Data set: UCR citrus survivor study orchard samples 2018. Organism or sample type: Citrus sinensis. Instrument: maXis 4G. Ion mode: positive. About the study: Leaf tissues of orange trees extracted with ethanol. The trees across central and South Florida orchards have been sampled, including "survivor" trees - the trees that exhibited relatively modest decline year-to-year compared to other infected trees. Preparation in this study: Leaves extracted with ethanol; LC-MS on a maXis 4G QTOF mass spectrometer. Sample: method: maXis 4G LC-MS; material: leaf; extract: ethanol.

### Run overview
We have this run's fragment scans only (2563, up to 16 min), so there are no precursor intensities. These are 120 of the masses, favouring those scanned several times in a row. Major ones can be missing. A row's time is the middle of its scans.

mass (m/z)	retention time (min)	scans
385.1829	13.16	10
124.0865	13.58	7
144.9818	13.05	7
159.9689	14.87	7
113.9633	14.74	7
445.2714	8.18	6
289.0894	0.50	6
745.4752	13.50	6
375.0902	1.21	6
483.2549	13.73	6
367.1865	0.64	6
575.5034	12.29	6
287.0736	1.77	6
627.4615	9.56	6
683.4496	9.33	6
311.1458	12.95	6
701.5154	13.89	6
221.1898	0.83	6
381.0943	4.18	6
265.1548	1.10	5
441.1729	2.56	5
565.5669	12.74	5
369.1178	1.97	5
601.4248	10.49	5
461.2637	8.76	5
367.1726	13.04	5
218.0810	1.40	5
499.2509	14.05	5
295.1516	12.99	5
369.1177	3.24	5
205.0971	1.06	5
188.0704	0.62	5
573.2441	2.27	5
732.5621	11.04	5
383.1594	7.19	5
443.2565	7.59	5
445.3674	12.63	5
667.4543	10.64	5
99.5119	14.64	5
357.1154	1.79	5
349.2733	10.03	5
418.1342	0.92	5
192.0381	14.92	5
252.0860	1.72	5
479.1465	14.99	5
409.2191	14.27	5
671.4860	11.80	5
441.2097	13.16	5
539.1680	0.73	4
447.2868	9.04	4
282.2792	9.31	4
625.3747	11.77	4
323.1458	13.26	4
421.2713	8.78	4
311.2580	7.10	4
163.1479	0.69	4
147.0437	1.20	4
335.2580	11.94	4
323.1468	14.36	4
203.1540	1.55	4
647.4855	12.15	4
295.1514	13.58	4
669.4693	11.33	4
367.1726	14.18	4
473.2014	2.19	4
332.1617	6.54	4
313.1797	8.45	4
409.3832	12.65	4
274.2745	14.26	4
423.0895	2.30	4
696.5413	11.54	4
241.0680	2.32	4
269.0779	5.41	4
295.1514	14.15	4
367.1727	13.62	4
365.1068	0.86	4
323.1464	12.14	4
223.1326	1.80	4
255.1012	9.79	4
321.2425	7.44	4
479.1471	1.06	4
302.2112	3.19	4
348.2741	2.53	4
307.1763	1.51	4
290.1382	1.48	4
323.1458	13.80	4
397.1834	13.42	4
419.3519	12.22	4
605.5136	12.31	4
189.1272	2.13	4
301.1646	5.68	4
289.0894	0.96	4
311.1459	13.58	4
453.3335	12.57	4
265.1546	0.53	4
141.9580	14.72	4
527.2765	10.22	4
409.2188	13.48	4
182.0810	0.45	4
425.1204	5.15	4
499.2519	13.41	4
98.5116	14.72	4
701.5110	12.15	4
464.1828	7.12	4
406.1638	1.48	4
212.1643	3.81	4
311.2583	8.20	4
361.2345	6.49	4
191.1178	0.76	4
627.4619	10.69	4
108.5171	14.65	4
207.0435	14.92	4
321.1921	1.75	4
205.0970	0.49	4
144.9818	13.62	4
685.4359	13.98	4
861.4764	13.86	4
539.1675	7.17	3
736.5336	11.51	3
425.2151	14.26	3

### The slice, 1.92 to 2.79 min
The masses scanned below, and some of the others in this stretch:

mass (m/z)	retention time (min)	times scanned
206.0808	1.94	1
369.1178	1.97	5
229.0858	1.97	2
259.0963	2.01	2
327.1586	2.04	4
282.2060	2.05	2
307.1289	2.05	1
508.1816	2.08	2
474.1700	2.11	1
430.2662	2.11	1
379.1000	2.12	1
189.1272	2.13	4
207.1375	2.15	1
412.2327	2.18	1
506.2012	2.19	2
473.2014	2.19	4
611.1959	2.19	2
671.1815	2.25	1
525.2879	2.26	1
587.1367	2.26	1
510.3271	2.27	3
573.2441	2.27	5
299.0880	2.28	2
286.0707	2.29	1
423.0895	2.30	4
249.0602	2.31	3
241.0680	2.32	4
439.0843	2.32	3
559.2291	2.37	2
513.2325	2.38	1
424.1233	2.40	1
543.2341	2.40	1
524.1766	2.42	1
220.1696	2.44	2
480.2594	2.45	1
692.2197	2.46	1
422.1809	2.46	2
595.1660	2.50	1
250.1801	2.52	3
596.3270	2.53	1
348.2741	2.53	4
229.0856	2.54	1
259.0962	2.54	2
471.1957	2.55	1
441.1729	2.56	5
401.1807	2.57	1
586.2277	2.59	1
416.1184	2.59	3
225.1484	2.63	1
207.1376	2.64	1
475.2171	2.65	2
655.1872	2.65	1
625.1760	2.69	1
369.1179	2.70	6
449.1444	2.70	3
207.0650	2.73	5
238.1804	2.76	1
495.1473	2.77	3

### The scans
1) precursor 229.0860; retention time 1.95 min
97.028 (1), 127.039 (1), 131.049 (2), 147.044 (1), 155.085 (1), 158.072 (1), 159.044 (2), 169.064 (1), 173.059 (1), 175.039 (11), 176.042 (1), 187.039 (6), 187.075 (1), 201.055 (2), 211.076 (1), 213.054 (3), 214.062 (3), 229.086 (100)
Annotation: C14H13O3+; most likely C14H12O3 as [M+H]+. No structure assigned. Class: Coumarins and derivatives.
Assigned peaks: 97.028 = C5H5O2+; 127.039 = C6H7O3+; 131.049 = C9H7O+ (C5H6O2 lost); 147.044 = C9H7O2+ (C5H6O lost); 155.085 = C12H11+ (C2H2O3 lost); 159.044 = C10H7O2+ (C4H6O lost); 169.064 = C12H9O+ (C2H4O2 lost); 173.059 = C11H9O2+ (C3H4O lost); 175.039 = C10H7O3+ (C4H6 lost); 187.039 = C11H7O3+ (C3H6 lost); 187.075 = C12H11O2+ (C2H2O lost); 201.055 = C12H9O3+ (C2H4 lost); 213.054 = C13H9O3+ (CH4 lost); 214.062 = C13H10O3+•; 229.086 = precursor
Ranked candidates for C14H12O3 [M+H]+: Seselin, CC1(C)C=Cc2c(ccc3ccc(=O)oc23)O1, p=0.10; Xanthyletin, CC1(C)C=Cc2cc3ccc(=O)oc3cc2O1, p=0.10; none of these, p=0.80

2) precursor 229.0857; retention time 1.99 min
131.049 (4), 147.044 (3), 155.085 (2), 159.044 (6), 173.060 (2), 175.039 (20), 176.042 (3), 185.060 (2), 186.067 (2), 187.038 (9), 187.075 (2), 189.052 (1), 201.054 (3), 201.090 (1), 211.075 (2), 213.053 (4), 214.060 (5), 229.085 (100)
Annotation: C14H13O3+; most likely C14H12O3 as [M+H]+. No structure assigned.
Assigned peaks: 131.049 = C9H7O+ (C5H6O2 lost); 147.044 = C9H7O2+ (C5H6O lost); 155.085 = C12H11+ (C2H2O3 lost); 159.044 = C10H7O2+ (C4H6O lost); 173.060 = C11H9O2+ (C3H4O lost); 175.039 = C10H7O3+ (C4H6 lost); 185.060 = C12H9O2+ (C2H4O lost); 187.038 = C11H7O3+ (C3H6 lost); 187.075 = C12H11O2+ (C2H2O lost); 201.054 = C12H9O3+ (C2H4 lost); 201.090 = C13H13O2+ (CO lost); 211.075 = C14H11O2+ (H2O lost); 213.053 = C13H9O3+ (CH4 lost); 229.085 = precursor
Ranked candidates for C14H12O3 [M+H]+: Seselin, CC1(C)C=Cc2c(ccc3ccc(=O)oc23)O1, p=0.19; Xanthyletin, CC1(C)C=Cc2cc3ccc(=O)oc3cc2O1, p=0.11; none of these, p=0.70

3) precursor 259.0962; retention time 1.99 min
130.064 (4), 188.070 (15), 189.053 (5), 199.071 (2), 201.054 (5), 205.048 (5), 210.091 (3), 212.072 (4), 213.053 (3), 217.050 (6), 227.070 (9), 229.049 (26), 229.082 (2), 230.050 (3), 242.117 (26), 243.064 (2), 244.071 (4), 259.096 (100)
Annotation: C15H15O4+; most likely C15H14O4 as [M+H]+. No structure assigned.
Assigned peaks: 189.053 = C11H9O3+ (C4H6O lost); 201.054 = C12H9O3+ (C3H6O lost); 205.048 = C11H9O4+ (C4H6 lost); 213.053 = C13H9O3+ (C2H6O lost); 217.050 = C12H9O4+ (C3H6 lost); 227.070 = C14H11O3+ (CH4O lost); 229.049 = C13H9O4+ (C2H6 lost); 243.064 = C14H11O4+ (CH4 lost); 244.071 = C14H12O4+•; 259.096 = precursor

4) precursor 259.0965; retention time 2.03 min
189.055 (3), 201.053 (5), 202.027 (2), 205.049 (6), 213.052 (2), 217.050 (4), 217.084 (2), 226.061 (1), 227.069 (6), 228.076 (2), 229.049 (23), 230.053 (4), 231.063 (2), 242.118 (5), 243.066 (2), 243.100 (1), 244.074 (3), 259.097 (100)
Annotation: Composition C15H15O4+; not identified further. Class: Coumarins and derivatives. May be an in-source fragment.
Assigned peaks: 201.053 = C12H9O3+ (C3H6O lost); 205.049 = C11H9O4+ (C4H6 lost); 217.050 = C12H9O4+ (C3H6 lost); 217.084 = C13H13O3+ (C2H2O lost); 227.069 = C14H11O3+ (CH4O lost); 229.049 = C13H9O4+ (C2H6 lost); 259.097 = precursor

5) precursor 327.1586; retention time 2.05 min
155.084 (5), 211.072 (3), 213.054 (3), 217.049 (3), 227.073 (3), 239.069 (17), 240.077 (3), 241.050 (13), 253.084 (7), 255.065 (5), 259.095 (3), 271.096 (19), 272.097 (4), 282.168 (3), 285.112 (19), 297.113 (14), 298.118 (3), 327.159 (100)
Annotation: Composition C20H23O4+; not identified further.
Assigned peaks: 155.084 = C12H11+; 213.054 = C13H9O3+; 217.049 = C12H9O4+; 239.069 = C15H11O3+ (C5H12O lost); 240.077 = C15H12O3+•; 241.050 = C14H9O4+ (C6H14 lost); 253.084 = C16H13O3+ (C4H10O lost); 255.065 = C15H11O4+ (C5H12 lost); 259.095 = C15H15O4+ (C5H8 lost); 271.096 = C16H15O4+ (C4H8 lost); 285.112 = C17H17O4+ (C3H6 lost); 327.159 = precursor

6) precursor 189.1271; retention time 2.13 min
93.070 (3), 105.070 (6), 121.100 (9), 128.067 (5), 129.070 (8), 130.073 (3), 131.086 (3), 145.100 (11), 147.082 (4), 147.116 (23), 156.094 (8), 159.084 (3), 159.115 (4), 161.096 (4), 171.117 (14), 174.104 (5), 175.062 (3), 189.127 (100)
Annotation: Composition C13H17O+; not identified further.
Assigned peaks: 93.070 = C7H9+ (C6H8O lost); 105.070 = C8H9+ (C5H8O lost); 121.100 = C9H13+ (C4H4O lost); 129.070 = C10H9+ (C3H8O lost); 131.086 = C10H11+ (C3H6O lost); 145.100 = C11H13+ (C2H4O lost); 147.116 = C11H15+ (C2H2O lost); 161.096 = C11H13O+ (C2H4 lost); 174.104 = C12H14O+•; 189.127 = precursor
Ranked candidates for C13H16O [M+H]+: 8-methyl-9-methylidenetricyclo[3.3.3.01,5]undec-7-en-2-one, C=C1CCC23CC=C(C)C12C(=O)CC3, p=0.15; CC1=CC2C=CCC2C2(C)CC(=O)C12, p=0.09; 3,6-dimethyltetracyclo[6.3.0.01,3.02,6]undec-9-en-4-one, CC12CC(=O)C3(C)C1C31CC=CC1C2, p=0.09; 8,9-dimethylidenetricyclo[3.3.3.01,5]undecan-2-one, C=C1CCC23CCC(=C)C12C(=O)CC3, p=0.08; none of these, p=0.59

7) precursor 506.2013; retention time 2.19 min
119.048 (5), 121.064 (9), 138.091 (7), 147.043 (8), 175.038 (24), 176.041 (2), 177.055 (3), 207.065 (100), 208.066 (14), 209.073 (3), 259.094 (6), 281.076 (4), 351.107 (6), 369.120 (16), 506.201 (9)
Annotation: C25H32NO10+; most likely C25H31NO10 as [M+H]+. No structure assigned.
Assigned peaks: 119.048 = C8H7O+; 121.064 = C8H9O+; 138.091 = C8H12NO+; 147.043 = C9H7O2+; 175.038 = C10H7O3+; 207.065 = C11H11O4+; 259.094 = C15H15O4+; 351.107 = C17H19O8+; 369.120 = C20H19NO6+•; 506.201 = precursor
Ranked candidates for C25H31NO10 [M+H]+: COc1cc(C=CC(=O)OCC2OC(Oc3ccc(CCN)cc3)C(O)C(O)C2O)cc(OC)c1O (in silico), p=0.19; none of these, p=0.81

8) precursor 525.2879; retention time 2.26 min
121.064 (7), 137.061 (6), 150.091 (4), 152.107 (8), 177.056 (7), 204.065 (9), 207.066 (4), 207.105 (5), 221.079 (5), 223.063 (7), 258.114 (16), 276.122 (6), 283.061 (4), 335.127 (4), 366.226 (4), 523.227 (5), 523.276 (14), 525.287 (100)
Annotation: By mass alone: 150.091 C9H12NO+. Formula: undetermined. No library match.

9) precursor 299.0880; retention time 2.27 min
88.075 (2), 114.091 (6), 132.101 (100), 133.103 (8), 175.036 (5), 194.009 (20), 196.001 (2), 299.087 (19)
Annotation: C13H19N2O2S2+; most likely C13H18N2O2S2 as [M+H]+. No structure assigned. Class: Benzothiazoles.
Assigned peaks: 114.091 = C6H12NO+; 132.101 = C6H14NO2+; 194.009 = C9H8NS2+; 299.087 = precursor
Ranked candidates for C13H18N2O2S2 [M+H]+: OCCN(CCO)CCSc1nc2ccccc2s1 (in silico), p=0.21; none of these, p=0.79

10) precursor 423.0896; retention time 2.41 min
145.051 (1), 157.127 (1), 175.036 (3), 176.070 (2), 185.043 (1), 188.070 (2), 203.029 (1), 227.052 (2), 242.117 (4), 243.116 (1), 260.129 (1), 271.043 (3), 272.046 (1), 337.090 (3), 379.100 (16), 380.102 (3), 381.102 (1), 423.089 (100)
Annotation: C17H20NaO11+; most likely C17H20O11 as [M+Na]+. No structure assigned.
Assigned peaks: 175.036 = C8H8NaO3+; 185.043 = C8H9O5+; 227.052 = C8H12NaO6+; 271.043 = C11H11O8+; 379.100 = C16H20NaO9+ (CO2 lost); 423.089 = precursor

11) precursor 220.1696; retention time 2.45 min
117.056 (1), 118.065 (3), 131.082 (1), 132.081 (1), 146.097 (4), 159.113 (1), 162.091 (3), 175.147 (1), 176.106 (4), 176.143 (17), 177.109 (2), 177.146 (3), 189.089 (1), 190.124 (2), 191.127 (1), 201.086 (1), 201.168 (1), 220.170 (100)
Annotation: C14H22NO+; most likely C14H21NO as [M+H]+. No structure assigned.
Assigned peaks: 118.065 = C8H8N+; 132.081 = C9H10N+ (C5H12O lost); 146.097 = C10H12N+ (C4H10O lost); 162.091 = C10H12NO+ (C4H10 lost); 175.147 = C13H19+ (CH3NO lost); 176.106 = C11H14NO+ (C3H8 lost); 176.143 = C12H18N+ (C2H4O lost); 220.170 = precursor
Ranked candidates for C14H21NO [M+H]+: 4-(4-butylphenyl)morpholine, CCCCc1ccc(N2CCOCC2)cc1, p=0.14; 4-[4-(2-methylpropyl)phenyl]morpholine, CC(C)Cc1ccc(N2CCOCC2)cc1, p=0.05; 4-[3-(2-methylpropyl)phenyl]morpholine, CC(C)Cc1cccc(N2CCOCC2)c1, p=0.04; none of these, p=0.77

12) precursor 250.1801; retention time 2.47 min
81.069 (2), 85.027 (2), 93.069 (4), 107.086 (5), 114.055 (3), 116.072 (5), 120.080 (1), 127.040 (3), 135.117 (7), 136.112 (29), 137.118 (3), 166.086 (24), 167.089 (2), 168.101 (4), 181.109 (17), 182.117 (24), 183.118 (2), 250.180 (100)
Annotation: C15H24NO2+; most likely C15H23NO2 as [M+H]+. No structure assigned. Class: Carboxylic acids and derivatives.
Assigned peaks: 81.069 = C6H9+; 85.027 = C4H5O2+; 93.069 = C7H9+; 107.086 = C8H11+; 114.055 = C5H8NO2+; 120.080 = C8H10N+; 135.117 = C10H15+; 136.112 = C9H14N+; 166.086 = C9H12NO2+ (C6H12 lost); 168.101 = C9H14NO2+ (C6H10 lost); 181.109 = C10H15NO2+•; 182.117 = C10H16NO2+ (C5H8 lost); 250.180 = precursor

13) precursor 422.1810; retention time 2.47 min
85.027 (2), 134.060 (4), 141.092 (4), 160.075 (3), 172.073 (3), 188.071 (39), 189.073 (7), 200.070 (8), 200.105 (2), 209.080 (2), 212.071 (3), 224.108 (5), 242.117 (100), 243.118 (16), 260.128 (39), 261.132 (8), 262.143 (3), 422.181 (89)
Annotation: C21H28NO8+; most likely C21H27NO8 as [M+H]+. No structure assigned. Class: Quinolines and derivatives.
Assigned peaks: 134.060 = C8H8NO+; 188.071 = C11H10NO2+; 200.070 = C12H10NO2+; 242.117 = C15H16NO2+; 260.128 = C15H18NO3+; 422.181 = precursor

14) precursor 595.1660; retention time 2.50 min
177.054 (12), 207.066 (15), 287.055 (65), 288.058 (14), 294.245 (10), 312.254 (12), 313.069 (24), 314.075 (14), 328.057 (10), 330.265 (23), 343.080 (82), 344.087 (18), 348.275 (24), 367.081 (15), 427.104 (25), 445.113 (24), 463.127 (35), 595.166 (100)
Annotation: Composition C27H31O15+; not identified further. This scan alone may not settle the call.

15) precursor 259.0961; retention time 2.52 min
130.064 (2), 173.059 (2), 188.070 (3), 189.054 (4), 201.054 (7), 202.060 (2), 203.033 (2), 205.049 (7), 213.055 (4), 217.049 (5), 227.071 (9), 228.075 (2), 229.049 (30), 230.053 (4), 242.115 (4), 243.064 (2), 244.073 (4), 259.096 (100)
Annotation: C15H15O4+; most likely C15H14O4 as [M+H]+. No structure assigned. Class: Coumarins and derivatives.
Assigned peaks: 173.059 = C11H9O2+ (C4H6O2 lost); 189.054 = C11H9O3+ (C4H6O lost); 201.054 = C12H9O3+ (C3H6O lost); 203.033 = C11H7O4+ (C4H8 lost); 205.049 = C11H9O4+ (C4H6 lost); 213.055 = C13H9O3+ (C2H6O lost); 217.049 = C12H9O4+ (C3H6 lost); 229.049 = C13H9O4+ (C2H6 lost); 243.064 = C14H11O4+ (CH4 lost); 244.073 = C14H12O4+•; 259.096 = precursor
Ranked candidates for C15H14O4 [M+H]+: Xanthoxyletin, COc1c2c(cc3oc(=O)ccc13)OC(C)(C)C=C2, p=0.24; 5-Methoxyseselin, COc1cc2c(c3oc(=O)ccc13)C=CC(C)(C)O2, p=0.07; none of these, p=0.69

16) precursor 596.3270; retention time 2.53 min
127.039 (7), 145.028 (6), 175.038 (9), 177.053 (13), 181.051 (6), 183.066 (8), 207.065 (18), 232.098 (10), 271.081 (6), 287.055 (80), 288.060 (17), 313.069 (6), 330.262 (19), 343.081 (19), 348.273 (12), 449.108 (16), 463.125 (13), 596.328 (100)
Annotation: Tentative composition C27H50NO13+. This scan alone may not settle the call.
Assigned peaks: 127.039 = C6H7O3+; 145.028 = C9H5O2+; 175.038 = C10H7O3+; 177.053 = C10H9O3+; 183.066 = C12H9NO+•; 207.065 = C11H11O4+; 271.081 = C12H15O7+; 287.055 = C15H11O6+; 313.069 = C17H13O6+; 330.262 = C18H36NO4+; 348.273 = C18H38NO5+; 596.328 = precursor

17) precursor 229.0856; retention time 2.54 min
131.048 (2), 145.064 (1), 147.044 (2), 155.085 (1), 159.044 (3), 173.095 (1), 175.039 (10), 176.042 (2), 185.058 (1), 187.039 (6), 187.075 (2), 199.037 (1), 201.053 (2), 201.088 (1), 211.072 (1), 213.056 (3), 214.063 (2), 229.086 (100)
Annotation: C14H13O3+; most likely C14H12O3 as [M+H]+. No structure assigned. Class: Coumarins and derivatives.
Assigned peaks: 131.048 = C9H7O+ (C5H6O2 lost); 145.064 = C10H9O+ (C4H4O2 lost); 147.044 = C9H7O2+ (C5H6O lost); 155.085 = C12H11+ (C2H2O3 lost); 159.044 = C10H7O2+ (C4H6O lost); 173.095 = C12H13O+ (C2O2 lost); 175.039 = C10H7O3+ (C4H6 lost); 187.039 = C11H7O3+ (C3H6 lost); 187.075 = C12H11O2+ (C2H2O lost); 201.053 = C12H9O3+ (C2H4 lost); 214.063 = C13H10O3+•; 229.086 = precursor
Ranked candidates for C14H12O3 [M+H]+: Seselin, CC1(C)C=Cc2c(ccc3ccc(=O)oc23)O1, p=0.19; Xanthyletin, CC1(C)C=Cc2cc3ccc(=O)oc3cc2O1, p=0.11; none of these, p=0.70

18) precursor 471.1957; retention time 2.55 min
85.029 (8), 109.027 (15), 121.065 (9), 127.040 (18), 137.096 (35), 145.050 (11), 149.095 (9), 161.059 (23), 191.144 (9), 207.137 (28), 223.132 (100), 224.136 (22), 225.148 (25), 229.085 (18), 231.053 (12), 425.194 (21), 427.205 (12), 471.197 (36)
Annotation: Tentative composition C24H32NaO8+. This scan alone may not settle the call.
Assigned peaks: 85.029 = C4H5O2+; 109.027 = C6H5O2+; 121.065 = C8H9O+; 137.096 = C9H13O+; 149.095 = C10H13O+; 161.059 = C10H9O2+; 207.137 = C13H19O2+; 223.132 = C13H19O3+; 225.148 = C13H21O3+; 229.085 = C14H13O3+; 471.197 = precursor

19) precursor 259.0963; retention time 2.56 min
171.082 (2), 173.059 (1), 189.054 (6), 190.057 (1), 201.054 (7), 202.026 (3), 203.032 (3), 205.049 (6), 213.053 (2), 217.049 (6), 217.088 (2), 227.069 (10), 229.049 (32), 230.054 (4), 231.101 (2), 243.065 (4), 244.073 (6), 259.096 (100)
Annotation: Composition C15H15O4+; not identified further. Class: Coumarins and derivatives.
Assigned peaks: 173.059 = C11H9O2+ (C4H6O2 lost); 189.054 = C11H9O3+ (C4H6O lost); 201.054 = C12H9O3+ (C3H6O lost); 203.032 = C11H7O4+ (C4H8 lost); 205.049 = C11H9O4+ (C4H6 lost); 213.053 = C13H9O3+ (C2H6O lost); 217.049 = C12H9O4+ (C3H6 lost); 227.069 = C14H11O3+ (CH4O lost); 229.049 = C13H9O4+ (C2H6 lost); 231.101 = C14H15O3+ (CO lost); 243.065 = C14H11O4+ (CH4 lost); 244.073 = C14H12O4+•; 259.096 = precursor

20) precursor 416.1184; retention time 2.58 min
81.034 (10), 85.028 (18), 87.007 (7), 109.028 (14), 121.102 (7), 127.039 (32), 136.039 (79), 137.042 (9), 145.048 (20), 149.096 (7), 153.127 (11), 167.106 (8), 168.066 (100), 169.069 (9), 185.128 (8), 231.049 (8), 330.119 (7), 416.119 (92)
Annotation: C17H22NO11+; most likely C17H21NO11 as [M+H]+. No structure assigned.
Assigned peaks: 81.034 = C5H5O+; 85.028 = C4H5O2+; 87.007 = C3H3O3+; 109.028 = C6H5O2+; 127.039 = C6H7O3+; 136.039 = C7H6NO2+; 149.096 = C10H13O+; 153.127 = C10H17O+; 167.106 = C10H15O2+; 168.066 = C8H10NO3+; 231.049 = C9H11O7+; 416.119 = precursor

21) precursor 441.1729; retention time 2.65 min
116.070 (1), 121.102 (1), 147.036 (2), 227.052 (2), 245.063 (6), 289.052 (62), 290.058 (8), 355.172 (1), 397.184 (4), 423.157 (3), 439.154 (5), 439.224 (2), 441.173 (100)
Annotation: C19H30NaO10+; most likely C19H30O10 as [M+Na]+. No structure assigned.
Assigned peaks: 245.063 = C8H14NaO7+; 289.052 = C9H14NaO9+; 397.184 = C18H30NaO8+ (CO2 lost); 441.173 = precursor

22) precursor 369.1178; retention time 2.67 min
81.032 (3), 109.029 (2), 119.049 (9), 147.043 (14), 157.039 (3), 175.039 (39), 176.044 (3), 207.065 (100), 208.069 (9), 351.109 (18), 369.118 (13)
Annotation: Composition C17H21O9+; not identified further. Class: Cinnamic acids and derivatives.
Assigned peaks: 119.049 = C8H7O+; 147.043 = C9H7O2+; 175.039 = C10H7O3+; 207.065 = C11H11O4+; 369.118 = precursor

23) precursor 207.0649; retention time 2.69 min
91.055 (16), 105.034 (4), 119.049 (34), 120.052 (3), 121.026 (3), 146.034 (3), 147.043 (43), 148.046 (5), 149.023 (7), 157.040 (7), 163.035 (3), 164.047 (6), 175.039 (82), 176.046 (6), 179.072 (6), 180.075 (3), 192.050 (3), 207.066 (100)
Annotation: Composition C11H11O4+; not identified further. Class: Cinnamic acids and derivatives.
Assigned peaks: 91.055 = C7H7+; 105.034 = C7H5O+; 119.049 = C8H7O+ (C3H4O3 lost); 147.043 = C9H7O2+ (C2H4O2 lost); 149.023 = C8H5O3+ (C3H6O lost); 175.039 = C10H7O3+ (CH4O lost); 207.066 = precursor

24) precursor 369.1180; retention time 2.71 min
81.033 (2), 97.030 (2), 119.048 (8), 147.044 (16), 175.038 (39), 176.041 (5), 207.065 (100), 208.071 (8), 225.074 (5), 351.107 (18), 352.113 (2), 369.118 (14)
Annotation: Composition C17H21O9+; not identified further. Class: Cinnamic acids and derivatives.
Assigned peaks: 119.048 = C8H7O+; 147.044 = C9H7O2+; 175.038 = C10H7O3+; 207.065 = C11H11O4+; 225.074 = C11H13O5+; 351.107 = C17H19O8+ (H2O lost); 369.118 = precursor

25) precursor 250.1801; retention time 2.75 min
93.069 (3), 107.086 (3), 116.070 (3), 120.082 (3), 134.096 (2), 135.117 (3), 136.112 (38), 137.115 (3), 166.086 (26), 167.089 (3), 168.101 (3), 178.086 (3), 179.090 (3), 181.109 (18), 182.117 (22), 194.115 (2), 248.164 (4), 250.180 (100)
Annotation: C15H24NO2+; most likely C15H23NO2 as [M+H]+. No structure assigned. Class: Carboxylic acids and derivatives.
Assigned peaks: 93.069 = C7H9+; 107.086 = C8H11+; 116.070 = C5H10NO2+; 134.096 = C9H12N+; 135.117 = C10H15+; 136.112 = C9H14N+; 166.086 = C9H12NO2+ (C6H12 lost); 168.101 = C9H14NO2+ (C6H10 lost); 178.086 = C10H12NO2+ (C5H12 lost); 181.109 = C10H15NO2+•; 182.117 = C10H16NO2+ (C5H8 lost); 250.180 = precursor

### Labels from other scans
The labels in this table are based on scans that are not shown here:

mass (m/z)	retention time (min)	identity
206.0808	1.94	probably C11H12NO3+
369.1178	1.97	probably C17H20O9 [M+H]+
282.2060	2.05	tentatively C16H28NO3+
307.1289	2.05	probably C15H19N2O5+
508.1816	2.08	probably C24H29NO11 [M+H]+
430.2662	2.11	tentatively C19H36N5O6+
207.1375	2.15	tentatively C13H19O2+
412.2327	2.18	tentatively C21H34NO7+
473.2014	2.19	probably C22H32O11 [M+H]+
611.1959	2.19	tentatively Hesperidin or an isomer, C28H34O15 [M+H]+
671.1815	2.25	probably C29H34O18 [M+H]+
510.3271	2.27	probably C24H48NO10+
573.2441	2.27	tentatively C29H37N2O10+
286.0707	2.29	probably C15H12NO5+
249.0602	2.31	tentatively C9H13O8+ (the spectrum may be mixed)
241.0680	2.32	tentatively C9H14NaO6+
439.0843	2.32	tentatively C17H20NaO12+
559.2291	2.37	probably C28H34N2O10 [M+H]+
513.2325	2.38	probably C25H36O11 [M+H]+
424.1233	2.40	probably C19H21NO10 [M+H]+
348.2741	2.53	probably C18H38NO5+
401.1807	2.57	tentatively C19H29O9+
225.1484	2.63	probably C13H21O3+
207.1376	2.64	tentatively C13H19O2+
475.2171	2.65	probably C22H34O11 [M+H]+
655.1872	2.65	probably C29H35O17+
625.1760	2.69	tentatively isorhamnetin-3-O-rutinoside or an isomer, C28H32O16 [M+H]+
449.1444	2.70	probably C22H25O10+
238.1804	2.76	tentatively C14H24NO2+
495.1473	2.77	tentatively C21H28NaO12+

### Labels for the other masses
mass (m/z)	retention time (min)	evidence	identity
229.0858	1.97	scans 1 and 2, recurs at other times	probably C14H12O3 [M+H]+ (perhaps background, or a peak's tail)
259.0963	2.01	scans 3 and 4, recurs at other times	probably C15H14O4 [M+H]+ (perhaps background, or a peak's tail)
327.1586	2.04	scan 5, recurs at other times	C20H23O4+ (perhaps background, or a peak's tail)
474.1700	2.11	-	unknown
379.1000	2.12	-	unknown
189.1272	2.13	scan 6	C13H17O+
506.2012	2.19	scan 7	probably C25H31NO10 [M+H]+
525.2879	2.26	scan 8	unknown
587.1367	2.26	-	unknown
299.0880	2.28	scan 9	probably C13H18N2O2S2 [M+H]+
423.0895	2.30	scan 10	probably C17H20O11 [M+Na]+
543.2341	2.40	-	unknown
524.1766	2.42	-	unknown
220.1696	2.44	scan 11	probably C14H21NO [M+H]+
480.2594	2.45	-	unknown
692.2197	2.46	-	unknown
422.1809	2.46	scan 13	probably C21H27NO8 [M+H]+
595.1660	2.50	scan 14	probably C27H31O15+
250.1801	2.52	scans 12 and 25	probably C15H23NO2 [M+H]+
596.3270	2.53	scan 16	tentatively C27H50NO13+
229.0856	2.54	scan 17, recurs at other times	probably C14H12O3 [M+H]+ (perhaps background, or a peak's tail)
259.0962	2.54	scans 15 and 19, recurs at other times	probably C15H14O4 [M+H]+ (perhaps background, or a peak's tail)
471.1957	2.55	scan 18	tentatively C24H32NaO8+
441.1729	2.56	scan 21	probably C19H30O10 [M+Na]+
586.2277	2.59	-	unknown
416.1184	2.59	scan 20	probably C17H21NO11 [M+H]+
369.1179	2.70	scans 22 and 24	C17H21O9+
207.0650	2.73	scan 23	C11H11O4+